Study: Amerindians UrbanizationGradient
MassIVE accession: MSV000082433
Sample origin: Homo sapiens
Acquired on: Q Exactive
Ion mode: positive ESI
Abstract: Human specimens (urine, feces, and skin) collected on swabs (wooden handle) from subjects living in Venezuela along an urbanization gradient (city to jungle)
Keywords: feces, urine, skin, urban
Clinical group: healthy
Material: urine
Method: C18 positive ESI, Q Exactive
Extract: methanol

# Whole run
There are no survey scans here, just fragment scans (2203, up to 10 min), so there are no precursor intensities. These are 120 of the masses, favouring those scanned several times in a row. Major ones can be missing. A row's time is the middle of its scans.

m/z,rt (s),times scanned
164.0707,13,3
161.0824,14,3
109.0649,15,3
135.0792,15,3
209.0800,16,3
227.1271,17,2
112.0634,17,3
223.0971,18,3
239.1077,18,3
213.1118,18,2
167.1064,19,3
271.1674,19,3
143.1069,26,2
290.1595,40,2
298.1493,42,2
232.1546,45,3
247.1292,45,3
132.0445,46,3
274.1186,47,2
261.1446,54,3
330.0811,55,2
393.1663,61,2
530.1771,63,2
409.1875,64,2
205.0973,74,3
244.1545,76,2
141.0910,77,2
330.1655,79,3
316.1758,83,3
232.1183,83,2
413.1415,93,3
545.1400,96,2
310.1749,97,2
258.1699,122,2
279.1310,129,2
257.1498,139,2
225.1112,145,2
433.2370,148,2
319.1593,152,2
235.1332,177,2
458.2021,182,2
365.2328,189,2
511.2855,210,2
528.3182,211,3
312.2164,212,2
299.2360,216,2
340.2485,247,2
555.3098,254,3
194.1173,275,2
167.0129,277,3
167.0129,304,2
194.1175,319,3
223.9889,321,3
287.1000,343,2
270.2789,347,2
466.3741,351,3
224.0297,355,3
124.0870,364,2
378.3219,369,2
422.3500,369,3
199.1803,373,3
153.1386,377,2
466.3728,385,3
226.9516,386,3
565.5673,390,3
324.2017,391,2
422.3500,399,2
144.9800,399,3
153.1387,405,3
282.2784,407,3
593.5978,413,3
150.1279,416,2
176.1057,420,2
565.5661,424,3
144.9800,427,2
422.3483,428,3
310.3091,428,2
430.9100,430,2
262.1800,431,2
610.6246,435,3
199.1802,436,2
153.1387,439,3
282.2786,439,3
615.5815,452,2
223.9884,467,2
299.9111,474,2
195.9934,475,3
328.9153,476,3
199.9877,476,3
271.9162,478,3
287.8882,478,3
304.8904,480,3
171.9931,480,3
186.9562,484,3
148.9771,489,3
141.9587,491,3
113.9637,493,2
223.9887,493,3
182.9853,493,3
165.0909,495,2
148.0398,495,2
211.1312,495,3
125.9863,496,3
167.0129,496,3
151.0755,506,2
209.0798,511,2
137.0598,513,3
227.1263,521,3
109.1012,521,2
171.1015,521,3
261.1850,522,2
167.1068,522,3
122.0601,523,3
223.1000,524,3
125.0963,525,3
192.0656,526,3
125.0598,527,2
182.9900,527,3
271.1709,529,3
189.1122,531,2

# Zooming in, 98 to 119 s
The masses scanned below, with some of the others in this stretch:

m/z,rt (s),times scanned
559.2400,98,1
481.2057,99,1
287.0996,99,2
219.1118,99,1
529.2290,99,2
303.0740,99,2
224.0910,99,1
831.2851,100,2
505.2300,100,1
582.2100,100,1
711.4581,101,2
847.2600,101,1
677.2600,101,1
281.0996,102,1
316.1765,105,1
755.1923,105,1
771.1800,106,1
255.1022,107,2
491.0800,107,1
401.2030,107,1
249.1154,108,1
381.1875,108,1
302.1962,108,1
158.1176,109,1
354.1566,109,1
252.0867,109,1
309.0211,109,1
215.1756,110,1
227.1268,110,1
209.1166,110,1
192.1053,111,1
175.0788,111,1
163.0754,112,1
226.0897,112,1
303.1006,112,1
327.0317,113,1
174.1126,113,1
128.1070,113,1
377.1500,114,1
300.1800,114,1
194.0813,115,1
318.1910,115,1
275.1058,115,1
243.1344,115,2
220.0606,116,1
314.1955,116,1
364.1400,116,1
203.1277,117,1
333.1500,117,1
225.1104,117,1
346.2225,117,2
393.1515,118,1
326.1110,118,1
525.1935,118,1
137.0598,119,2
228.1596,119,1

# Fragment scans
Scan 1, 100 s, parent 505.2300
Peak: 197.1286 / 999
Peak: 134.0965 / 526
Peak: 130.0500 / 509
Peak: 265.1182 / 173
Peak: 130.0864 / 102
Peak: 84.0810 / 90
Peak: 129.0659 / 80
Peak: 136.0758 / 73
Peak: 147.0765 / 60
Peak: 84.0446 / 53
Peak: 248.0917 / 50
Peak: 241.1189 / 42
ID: Best ion formula, uncertain: C24H33N4O8+. A better scan would help confirm this. (p = 0.86).
Peak formulas, by exact mass: 265.1182 = C13H17N2O4+; 248.0917 = C13H14NO4+; 241.1189 = C11H17N2O4+; 197.1286 = C10H17N2O2+; 147.0765 = C5H11N2O3+; 136.0758 = C8H10NO+; 134.0965 = C9H12N+; 130.0864 = C6H12NO2+; 130.0500 = C5H8NO3+; 129.0659 = C5H9N2O2+; 84.0810 = C5H10N+; 84.0446 = C4H6NO+

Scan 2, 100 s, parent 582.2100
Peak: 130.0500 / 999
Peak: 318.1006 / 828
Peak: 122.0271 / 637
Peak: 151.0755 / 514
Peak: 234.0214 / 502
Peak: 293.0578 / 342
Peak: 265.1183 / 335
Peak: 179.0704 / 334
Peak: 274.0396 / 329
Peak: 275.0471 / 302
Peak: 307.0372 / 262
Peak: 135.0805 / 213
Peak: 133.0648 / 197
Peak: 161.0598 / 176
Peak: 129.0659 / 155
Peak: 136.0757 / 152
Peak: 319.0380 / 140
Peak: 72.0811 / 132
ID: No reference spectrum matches. No confident formula. Low-mass fragments fit 135.0805 C9H11O+, 130.0500 C5H8NO3+, 129.0659 C5H9N2O2+, 72.0811 C4H10N+.

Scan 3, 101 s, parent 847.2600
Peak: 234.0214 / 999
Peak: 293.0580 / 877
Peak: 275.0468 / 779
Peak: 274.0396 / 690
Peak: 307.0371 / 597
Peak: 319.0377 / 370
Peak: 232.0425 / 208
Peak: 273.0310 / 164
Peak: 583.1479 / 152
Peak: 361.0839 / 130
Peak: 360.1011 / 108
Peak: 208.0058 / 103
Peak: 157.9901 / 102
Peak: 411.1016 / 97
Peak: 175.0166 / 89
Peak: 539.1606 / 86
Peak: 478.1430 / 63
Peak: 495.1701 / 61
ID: [2M+Na]+ of C15H20N6O8; best candidate, uncertain: N6-Threonylcarbamoyladenosine, CC(O)C(NC(=O)Nc1ncnc2c1ncn2C1OC(CO)C(O)C1O)C(=O)O. (p = 0.66) Likely class: Purine nucleosides. Another ion of the same compound would help confirm this.

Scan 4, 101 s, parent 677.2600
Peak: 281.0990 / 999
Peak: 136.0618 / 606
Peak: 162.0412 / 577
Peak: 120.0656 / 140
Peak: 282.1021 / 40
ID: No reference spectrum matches. No confident formula. Low-mass fragments fit 162.0412 C6H4N5O+, 136.0618 C5H6N5+, 120.0656 C4H10NO3+.

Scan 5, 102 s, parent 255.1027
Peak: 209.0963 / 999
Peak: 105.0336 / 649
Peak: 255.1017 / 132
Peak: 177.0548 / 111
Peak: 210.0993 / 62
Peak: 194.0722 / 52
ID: [M+H]+, C16H14O3, c1ccccc1C(=O)c1cccc(C(C)C(=O)O)c1, Ketoprofen [level 2].
Peak formulas, by exact mass: 255.1017 = precursor; 209.0963 = C15H13O+ (CH2O2 lost); 177.0548 = C10H9O3+ from *C(=O)c1cccc(C(C)C(=O)O)c1; 105.0336 = C7H5O+ benzoyl

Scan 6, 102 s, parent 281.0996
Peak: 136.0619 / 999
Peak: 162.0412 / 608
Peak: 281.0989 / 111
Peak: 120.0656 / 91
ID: [M+H]+ of C10H12N6O4; best candidate, uncertain: 3-hydroxy-2-(7H-purin-6-ylcarbamoylamino)butanoic acid, CC(O)C(NC(=O)Nc1ncnc2nc[nH]c12)C(=O)O. (p = 0.66).
Chance of each structure for C10H12N6O4 [M+H]+: 3-hydroxy-2-(7H-purin-6-ylcarbamoylamino)butanoic acid, CC(O)C(NC(=O)Nc1ncnc2nc[nH]c12)C(=O)O (66%); other (34%)
Peak formulas, by exact mass: 281.0989 = precursor; 162.0412 = C6H4N5O+; 136.0619 = C5H6N5+; 120.0656 = C4H10NO3+

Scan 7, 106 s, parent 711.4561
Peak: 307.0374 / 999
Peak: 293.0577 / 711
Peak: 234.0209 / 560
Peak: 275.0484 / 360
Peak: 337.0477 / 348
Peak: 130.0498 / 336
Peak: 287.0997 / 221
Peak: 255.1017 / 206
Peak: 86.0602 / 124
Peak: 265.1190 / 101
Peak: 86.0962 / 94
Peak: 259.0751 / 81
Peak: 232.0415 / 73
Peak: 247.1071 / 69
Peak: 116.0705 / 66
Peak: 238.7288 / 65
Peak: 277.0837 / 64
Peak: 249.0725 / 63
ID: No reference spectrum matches. No confident formula. Low-mass fragments fit 130.0498 C5H8NO3+, 116.0705 C5H10NO2+, 86.0962 C5H12N+, 86.0602 C4H8NO+.

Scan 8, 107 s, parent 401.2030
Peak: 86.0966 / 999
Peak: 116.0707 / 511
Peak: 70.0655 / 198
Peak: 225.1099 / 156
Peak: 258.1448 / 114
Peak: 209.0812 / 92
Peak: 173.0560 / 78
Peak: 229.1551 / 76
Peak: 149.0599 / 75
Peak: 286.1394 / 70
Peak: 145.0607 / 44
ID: C17H29N4O7+; most likely C17H28N4O7 as [M+H]+. No structure assigned. (p = 0.84).
Peak formulas, by exact mass: 286.1394 = C12H20N3O5+; 258.1448 = C11H20N3O4+; 229.1551 = C11H21N2O3+; 225.1099 = C10H15N3O3+•; 209.0812 = C11H13O4+; 173.0560 = C6H9N2O4+; 149.0599 = C9H9O2+; 145.0607 = C5H9N2O3+; 116.0707 = C5H10NO2+; 86.0966 = C5H12N+; 70.0655 = C4H8N+

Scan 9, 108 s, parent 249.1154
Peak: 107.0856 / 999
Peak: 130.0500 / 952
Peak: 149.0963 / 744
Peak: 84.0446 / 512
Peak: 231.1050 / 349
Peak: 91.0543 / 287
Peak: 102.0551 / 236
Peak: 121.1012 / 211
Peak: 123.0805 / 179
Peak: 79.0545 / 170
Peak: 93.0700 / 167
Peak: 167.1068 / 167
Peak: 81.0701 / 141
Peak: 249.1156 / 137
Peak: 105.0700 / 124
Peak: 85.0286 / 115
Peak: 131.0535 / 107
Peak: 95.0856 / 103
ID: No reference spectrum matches. No confident formula. Mass differences fit H2O to 231.1050. Low-mass fragments fit 121.1012 C9H13+, 107.0856 C8H11+, 105.0700 C8H9+, 95.0856 C7H11+, 93.0700 C7H9+, 91.0543 C7H7+, 85.0286 C4H5O2+, 81.0701 C6H9+, 79.0545 C6H7+.

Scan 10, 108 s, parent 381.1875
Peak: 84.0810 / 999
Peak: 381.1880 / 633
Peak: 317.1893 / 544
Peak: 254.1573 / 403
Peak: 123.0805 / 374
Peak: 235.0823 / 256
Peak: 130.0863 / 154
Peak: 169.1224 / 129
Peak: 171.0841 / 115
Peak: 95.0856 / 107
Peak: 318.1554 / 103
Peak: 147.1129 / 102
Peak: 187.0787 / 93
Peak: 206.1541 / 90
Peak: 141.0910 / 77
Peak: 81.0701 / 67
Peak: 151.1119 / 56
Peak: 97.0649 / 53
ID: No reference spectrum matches. Formula candidates: C16H33N2O4S2+, score 0.36. Low-mass fragments fit 151.1119 C10H15O+, 147.1129 C6H15N2O2+, 130.0863 C6H12NO2+, 123.0805 C8H11O+, 97.0649 C6H9O+, 95.0856 C7H11+, 84.0810 C5H10N+, 81.0701 C6H9+.

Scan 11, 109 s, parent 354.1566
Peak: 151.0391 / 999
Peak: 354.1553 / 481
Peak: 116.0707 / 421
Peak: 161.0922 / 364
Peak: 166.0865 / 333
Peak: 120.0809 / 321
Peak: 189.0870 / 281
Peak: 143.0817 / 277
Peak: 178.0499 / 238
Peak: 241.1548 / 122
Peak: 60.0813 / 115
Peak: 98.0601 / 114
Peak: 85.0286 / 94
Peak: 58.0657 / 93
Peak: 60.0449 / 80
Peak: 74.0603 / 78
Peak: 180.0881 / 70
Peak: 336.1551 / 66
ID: Best ion formula, uncertain: C17H24NO7+. A better scan would help confirm this. (p = 0.61).
Chance of each structure for C17H23NO7 [M+H]+: COc1cc(C(=O)CC(=O)OC(CC(=O)[O-])C[N+](C)(C)C)ccc1O (in silico) (10%); other (90%)
Peak formulas, by exact mass: 354.1553 = precursor; 178.0499 = C9H8NO3+; 166.0865 = C9H12NO2+; 151.0391 = C8H7O3+; 120.0809 = C8H10N+; 116.0707 = C5H10NO2+; 98.0601 = C5H8NO+; 85.0286 = C4H5O2+; 74.0603 = C3H8NO+; 60.0813 = C3H10N+; 60.0449 = C2H6NO+; 58.0657 = C3H8N+

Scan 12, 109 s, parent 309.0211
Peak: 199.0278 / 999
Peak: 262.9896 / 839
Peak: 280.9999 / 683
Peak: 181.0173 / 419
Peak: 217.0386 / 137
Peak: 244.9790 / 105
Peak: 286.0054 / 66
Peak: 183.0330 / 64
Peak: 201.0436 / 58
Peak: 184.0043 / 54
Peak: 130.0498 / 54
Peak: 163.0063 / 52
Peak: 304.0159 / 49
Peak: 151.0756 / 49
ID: Likely calcium adduct ion: CaC11H13N2O4S+. (p = 0.67)

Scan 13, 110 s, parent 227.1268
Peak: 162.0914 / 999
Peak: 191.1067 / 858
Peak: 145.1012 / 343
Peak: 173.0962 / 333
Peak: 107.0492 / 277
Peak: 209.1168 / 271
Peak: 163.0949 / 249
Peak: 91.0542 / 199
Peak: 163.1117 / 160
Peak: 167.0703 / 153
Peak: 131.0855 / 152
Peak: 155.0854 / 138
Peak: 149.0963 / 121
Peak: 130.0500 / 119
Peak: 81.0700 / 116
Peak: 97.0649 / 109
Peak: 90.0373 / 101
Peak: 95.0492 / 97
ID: C12H19O4+; most likely C12H18O4 as [M+H]+. No structure assigned. (p = 0.92).
Peak formulas, by exact mass: 209.1168 = C12H17O3+ (H2O lost); 191.1067 = C12H15O2+ (2 H2O lost); 173.0962 = C12H13O+ (3 H2O lost); 167.0703 = C9H11O3+ (C3H8O lost); 163.1117 = C11H15O+ (CH2O2 + H2O lost); 155.0854 = C12H11+; 149.0963 = C10H13O+ (C2H6O3 lost); 145.1012 = C11H13+; 131.0855 = C10H11+; 107.0492 = C7H7O+; 97.0649 = C6H9O+; 95.0492 = C6H7O+; 91.0542 = C7H7+; 81.0700 = C6H9+

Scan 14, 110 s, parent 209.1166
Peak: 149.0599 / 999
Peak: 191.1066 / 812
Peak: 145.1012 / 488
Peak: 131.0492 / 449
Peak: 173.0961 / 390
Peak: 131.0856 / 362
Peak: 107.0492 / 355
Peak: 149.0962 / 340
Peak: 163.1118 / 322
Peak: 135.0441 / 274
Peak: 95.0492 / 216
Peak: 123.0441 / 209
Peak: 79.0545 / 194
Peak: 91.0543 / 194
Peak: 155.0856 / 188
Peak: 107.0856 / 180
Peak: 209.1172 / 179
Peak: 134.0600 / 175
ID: Elutes with scan 13, and the two masses fit one molecule, C12H18O4, as [M+H]+ there and [M+H-H2O]+ here. From this scan alone: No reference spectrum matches. No confident formula. Mass differences fit H2O to 191.1066, 2 H2O to 173.0961, C2H4O2 to 149.0962, CH2O2 + H2O to 145.1012. Low-mass fragments fit 163.1118 C11H15O+, 149.0962 C10H13O+, 145.1012 C11H13+, 131.0856 C10H11+, 123.0441 C7H7O2+, 107.0856 C8H11+, 107.0492 C7H7O+, 95.0492 C6H7O+, 91.0543 C7H7+, 79.0545 C6H7+.

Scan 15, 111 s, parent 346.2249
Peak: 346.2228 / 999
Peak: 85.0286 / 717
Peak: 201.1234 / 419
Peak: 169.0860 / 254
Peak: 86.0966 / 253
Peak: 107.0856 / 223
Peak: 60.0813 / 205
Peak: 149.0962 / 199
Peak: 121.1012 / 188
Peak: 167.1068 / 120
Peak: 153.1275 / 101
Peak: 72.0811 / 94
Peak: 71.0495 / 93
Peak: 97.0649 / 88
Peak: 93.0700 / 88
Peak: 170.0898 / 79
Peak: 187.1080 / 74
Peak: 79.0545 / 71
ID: Best ion formula, uncertain: C17H32NO6+. (p = 0.64).
Peak formulas, by exact mass: 346.2228 = precursor; 169.0860 = C9H13O3+; 167.1068 = C10H15O2+; 153.1275 = C10H17O+; 149.0962 = C10H13O+; 121.1012 = C9H13+; 107.0856 = C8H11+; 97.0649 = C6H9O+; 93.0700 = C7H9+; 86.0966 = C5H12N+; 85.0286 = C4H5O2+; 79.0545 = C6H7+; 72.0811 = C4H10N+; 71.0495 = C4H7O+; 60.0813 = C3H10N+

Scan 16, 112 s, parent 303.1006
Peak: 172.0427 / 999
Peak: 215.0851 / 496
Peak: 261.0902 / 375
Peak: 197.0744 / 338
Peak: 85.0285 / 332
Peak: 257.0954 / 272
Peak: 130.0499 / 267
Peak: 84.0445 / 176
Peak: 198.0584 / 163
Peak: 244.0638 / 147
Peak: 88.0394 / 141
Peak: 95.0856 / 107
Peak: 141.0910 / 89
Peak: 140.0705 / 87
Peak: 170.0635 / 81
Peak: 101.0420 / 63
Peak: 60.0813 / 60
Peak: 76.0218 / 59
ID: C12H19N2O5S+; most likely C12H18N2O5S as [M+H]+. No structure assigned. (p = 0.88). Likely class: Carboxylic acids and derivatives.
Peak formulas, by exact mass: 261.0902 = C10H17N2O4S+ (C2H2O lost); 257.0954 = C11H17N2O3S+ (CH2O2 lost); 244.0638 = C10H14NO4S+ (C2H5NO lost); 215.0851 = C9H15N2O2S+ (C3H4O3 lost); 198.0584 = C9H12NO2S+; 197.0744 = C9H13N2OS+; 172.0427 = C7H10NO2S+; 170.0635 = C8H12NOS+; 141.0910 = C8H13O2+; 140.0705 = C7H10NO2+; 130.0499 = C5H8NO3+; 101.0420 = C5H9S+; 95.0856 = C7H11+; 88.0394 = C3H6NO2+; 85.0285 = C4H5O2+; 84.0445 = C4H6NO+; 76.0218 = C2H6NS+; 60.0813 = C3H10N+

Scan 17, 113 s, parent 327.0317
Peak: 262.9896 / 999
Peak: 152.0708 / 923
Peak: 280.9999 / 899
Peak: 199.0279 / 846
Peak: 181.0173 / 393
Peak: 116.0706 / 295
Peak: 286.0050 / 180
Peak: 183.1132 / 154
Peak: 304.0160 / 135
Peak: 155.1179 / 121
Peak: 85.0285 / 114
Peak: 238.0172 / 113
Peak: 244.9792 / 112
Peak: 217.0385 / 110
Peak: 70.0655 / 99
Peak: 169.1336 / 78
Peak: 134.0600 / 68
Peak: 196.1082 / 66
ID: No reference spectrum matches. No confident formula. Low-mass fragments fit 116.0706 C5H10NO2+, 85.0285 C4H5O2+, 70.0655 C4H8N+.

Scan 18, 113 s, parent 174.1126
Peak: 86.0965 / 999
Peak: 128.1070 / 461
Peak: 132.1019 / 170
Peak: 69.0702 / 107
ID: [M+H]+ of C8H15NO3; a weak lead is N-acetyl-l-leucine, CC(=O)NC(CC(C)C)C(=O)O or something close to it. (p = 0.63). Likely class: Carboxylic acids and derivatives.
Peak formulas, by exact mass: 132.1019 = C6H14NO2+ (C2H2O lost); 128.1070 = C7H14NO+ (CH2O2 lost); 86.0965 = C5H12N+ (C3H4O3 lost); 69.0702 = C5H9+

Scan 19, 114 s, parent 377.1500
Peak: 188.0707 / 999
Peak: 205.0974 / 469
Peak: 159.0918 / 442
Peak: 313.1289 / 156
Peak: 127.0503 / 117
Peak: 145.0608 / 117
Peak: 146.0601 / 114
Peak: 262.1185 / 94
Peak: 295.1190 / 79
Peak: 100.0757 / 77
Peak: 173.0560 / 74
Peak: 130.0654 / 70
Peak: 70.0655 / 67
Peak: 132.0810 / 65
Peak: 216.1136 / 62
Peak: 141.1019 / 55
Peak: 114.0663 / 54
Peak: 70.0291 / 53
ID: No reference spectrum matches. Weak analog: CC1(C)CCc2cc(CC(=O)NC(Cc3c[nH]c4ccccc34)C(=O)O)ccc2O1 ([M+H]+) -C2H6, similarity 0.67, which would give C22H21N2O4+. No confident formula. Low-mass fragments fit 173.0560 C6H9N2O4+, 159.0918 C10H11N2+, 145.0608 C5H9N2O3+, 132.0810 C9H10N+, 130.0654 C9H8N+, 127.0503 C5H7N2O2+, 114.0663 C4H8N3O+, 100.0757 C5H10NO+, 70.0655 C4H8N+, 70.0291 C3H4NO+.

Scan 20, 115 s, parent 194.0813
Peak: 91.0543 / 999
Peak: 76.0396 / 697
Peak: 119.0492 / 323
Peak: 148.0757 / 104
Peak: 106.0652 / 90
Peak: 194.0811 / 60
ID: [M+H]+ of C10H11NO3, probably Phenylacetylglycine, O=C(O)CNC(=O)Cc1ccccc1. (p = 0.89). Likely class: Carboxylic acids and derivatives.
Chance of each structure for C10H11NO3 [M+H]+: Phenylacetylglycine, O=C(O)CNC(=O)Cc1ccccc1 (89%); other (11%)
Peak formulas, by exact mass: 194.0811 = precursor; 148.0757 = C9H10NO+ (CH2O2 lost); 119.0492 = C8H7O+ from *C(=O)Cc1ccccc1; 106.0652 = C7H8N+ (C3H4O3 lost); 91.0543 = C7H7+ benzyl/tropylium; 76.0396 = C2H6NO2+

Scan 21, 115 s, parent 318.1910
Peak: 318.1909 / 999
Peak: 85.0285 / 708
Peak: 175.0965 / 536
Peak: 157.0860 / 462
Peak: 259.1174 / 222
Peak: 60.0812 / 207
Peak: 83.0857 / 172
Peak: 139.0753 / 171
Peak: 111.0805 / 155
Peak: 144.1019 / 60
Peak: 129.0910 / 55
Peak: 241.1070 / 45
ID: A weak lead: CAR 8:1;O2, C15H27NO6, [M+H]+. (p = 0.53).
Peak formulas, by exact mass: 318.1909 = precursor; 259.1174 = C12H19O6+ (C3H9N lost); 241.1070 = C12H17O5+; 175.0965 = C8H15O4+; 157.0860 = C8H13O3+; 144.1019 = C7H14NO2+; 139.0753 = C8H11O2+; 129.0910 = C7H13O2+; 111.0805 = C7H11O+; 85.0285 = C4H5O2+; 83.0857 = C6H11+; 60.0812 = C3H10N+

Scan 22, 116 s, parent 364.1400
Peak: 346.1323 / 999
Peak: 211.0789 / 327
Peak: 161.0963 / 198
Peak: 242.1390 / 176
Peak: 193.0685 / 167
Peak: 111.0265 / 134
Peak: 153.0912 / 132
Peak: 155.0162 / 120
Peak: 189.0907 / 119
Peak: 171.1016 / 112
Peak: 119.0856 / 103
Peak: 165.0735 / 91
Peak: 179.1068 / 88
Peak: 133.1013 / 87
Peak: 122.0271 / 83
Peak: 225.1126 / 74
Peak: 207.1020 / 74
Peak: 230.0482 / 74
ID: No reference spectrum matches. No confident formula. Low-mass fragments fit 133.1013 C10H13+, 119.0856 C9H11+.

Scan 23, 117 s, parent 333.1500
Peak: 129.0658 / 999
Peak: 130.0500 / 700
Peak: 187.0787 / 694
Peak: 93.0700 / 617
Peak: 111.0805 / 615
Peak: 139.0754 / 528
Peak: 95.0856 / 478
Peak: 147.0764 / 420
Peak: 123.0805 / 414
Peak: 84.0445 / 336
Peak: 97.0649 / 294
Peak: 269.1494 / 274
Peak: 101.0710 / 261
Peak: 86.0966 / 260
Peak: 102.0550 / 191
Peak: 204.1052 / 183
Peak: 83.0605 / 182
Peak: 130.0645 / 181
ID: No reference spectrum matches. No confident formula. Low-mass fragments fit 130.0645 C9H8N+, 130.0500 C5H8NO3+, 129.0658 C5H9N2O2+, 111.0805 C7H11O+, 102.0550 C4H8NO2+, 101.0710 C4H9N2O+, 97.0649 C6H9O+, 95.0856 C7H11+, 93.0700 C7H9+, 86.0966 C5H12N+, 84.0445 C4H6NO+, 83.0605 C4H7N2+.

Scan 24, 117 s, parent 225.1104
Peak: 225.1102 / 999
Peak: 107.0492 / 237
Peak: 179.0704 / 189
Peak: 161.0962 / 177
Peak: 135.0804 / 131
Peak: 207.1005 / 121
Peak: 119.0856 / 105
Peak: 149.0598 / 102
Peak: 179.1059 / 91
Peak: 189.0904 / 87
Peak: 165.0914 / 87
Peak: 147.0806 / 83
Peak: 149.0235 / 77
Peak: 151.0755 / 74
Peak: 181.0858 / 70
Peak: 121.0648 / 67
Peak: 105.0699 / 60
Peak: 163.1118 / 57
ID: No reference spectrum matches. No confident formula. Mass differences fit H2O to 207.1005, 2 H2O to 189.0904, CH2O2 to 179.1059. Low-mass fragments fit 121.0648 C8H9O+, 119.0856 C9H11+, 107.0492 C7H7O+, 105.0699 C8H9+.

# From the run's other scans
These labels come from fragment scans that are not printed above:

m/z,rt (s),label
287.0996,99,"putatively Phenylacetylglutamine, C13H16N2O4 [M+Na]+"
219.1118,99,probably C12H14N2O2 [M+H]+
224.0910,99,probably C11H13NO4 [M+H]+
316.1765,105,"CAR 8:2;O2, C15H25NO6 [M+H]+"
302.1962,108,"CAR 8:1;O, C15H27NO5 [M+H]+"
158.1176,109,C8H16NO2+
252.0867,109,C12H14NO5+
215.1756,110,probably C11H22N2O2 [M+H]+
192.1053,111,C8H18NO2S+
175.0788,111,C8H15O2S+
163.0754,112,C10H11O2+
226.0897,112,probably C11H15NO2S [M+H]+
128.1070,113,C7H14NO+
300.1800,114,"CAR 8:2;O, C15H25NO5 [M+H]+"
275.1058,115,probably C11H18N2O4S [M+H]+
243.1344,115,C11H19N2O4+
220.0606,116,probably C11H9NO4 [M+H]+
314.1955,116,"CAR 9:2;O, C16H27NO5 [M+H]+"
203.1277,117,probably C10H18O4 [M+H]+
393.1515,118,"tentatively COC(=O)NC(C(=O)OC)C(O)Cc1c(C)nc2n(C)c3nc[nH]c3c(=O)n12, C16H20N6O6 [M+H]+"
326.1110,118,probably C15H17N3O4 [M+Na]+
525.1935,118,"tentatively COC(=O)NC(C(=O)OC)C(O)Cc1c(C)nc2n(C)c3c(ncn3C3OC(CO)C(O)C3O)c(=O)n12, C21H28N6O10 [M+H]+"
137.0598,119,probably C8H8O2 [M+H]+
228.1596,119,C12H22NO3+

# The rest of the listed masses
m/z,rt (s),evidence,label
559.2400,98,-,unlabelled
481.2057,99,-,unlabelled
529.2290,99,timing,probably [2M+H]+ of the molecule that gives 287.0996 (putatively Phenylacetylglutamine)
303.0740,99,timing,probably [M+K]+ of the molecule that gives 287.0996 (putatively Phenylacetylglutamine)
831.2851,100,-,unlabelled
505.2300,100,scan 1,tentatively C24H33N4O8+
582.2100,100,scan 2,unlabelled
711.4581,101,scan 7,unlabelled
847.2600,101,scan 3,"tentatively N6-Threonylcarbamoyladenosine, C15H20N6O8 [2M+Na]+"
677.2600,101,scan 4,unlabelled
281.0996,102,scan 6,"tentatively 3-hydroxy-2-(7H-purin-6-ylcarbamoylamino)butanoic acid, C10H12N6O4 [M+H]+"
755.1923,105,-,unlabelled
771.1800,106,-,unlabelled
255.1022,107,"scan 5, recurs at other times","putatively Ketoprofen, C16H14O3 [M+H]+ (perhaps background, or a peak's tail)"
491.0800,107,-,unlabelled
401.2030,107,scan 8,probably C17H28N4O7 [M+H]+
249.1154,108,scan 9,unlabelled
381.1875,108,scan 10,unlabelled
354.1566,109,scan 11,tentatively C17H24NO7+
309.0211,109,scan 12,probably a calcium adduct ion
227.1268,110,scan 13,probably C12H18O4 [M+H]+
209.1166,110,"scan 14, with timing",probably [M+H-H2O]+ of the molecule that gives 227.1268 (C12H18O4)
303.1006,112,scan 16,probably C12H18N2O5S [M+H]+
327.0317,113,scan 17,unlabelled
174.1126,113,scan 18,"tentatively N-acetyl-l-leucine or an isomer, C8H15NO3 [M+H]+"
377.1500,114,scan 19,unlabelled
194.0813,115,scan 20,"likely Phenylacetylglycine, C10H11NO3 [M+H]+"
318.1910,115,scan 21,"tentatively CAR 8:1;O2, C15H27NO6 [M+H]+"
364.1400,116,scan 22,unlabelled
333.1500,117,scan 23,unlabelled
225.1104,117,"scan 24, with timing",probably [M+Na]+ of the molecule that gives 203.1277 (C10H18O4)
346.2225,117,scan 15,tentatively C17H32NO6+

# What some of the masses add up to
- At 99 s, 3 masses probably come from one molecule, putatively Phenylacetylglutamine (C13H16N2O4): 287.0996 [M+Na]+, 303.0740 [M+K]+ and 529.2290 [2M+H]+.
- At 110 s, 2 masses probably come from one molecule, C12H18O4: 227.1268 [M+H]+ and 209.1166 [M+H-H2O]+.
- At 117 s, 2 masses probably come from one molecule, C10H18O4: 203.1277 [M+H]+ and 225.1104 [M+Na]+.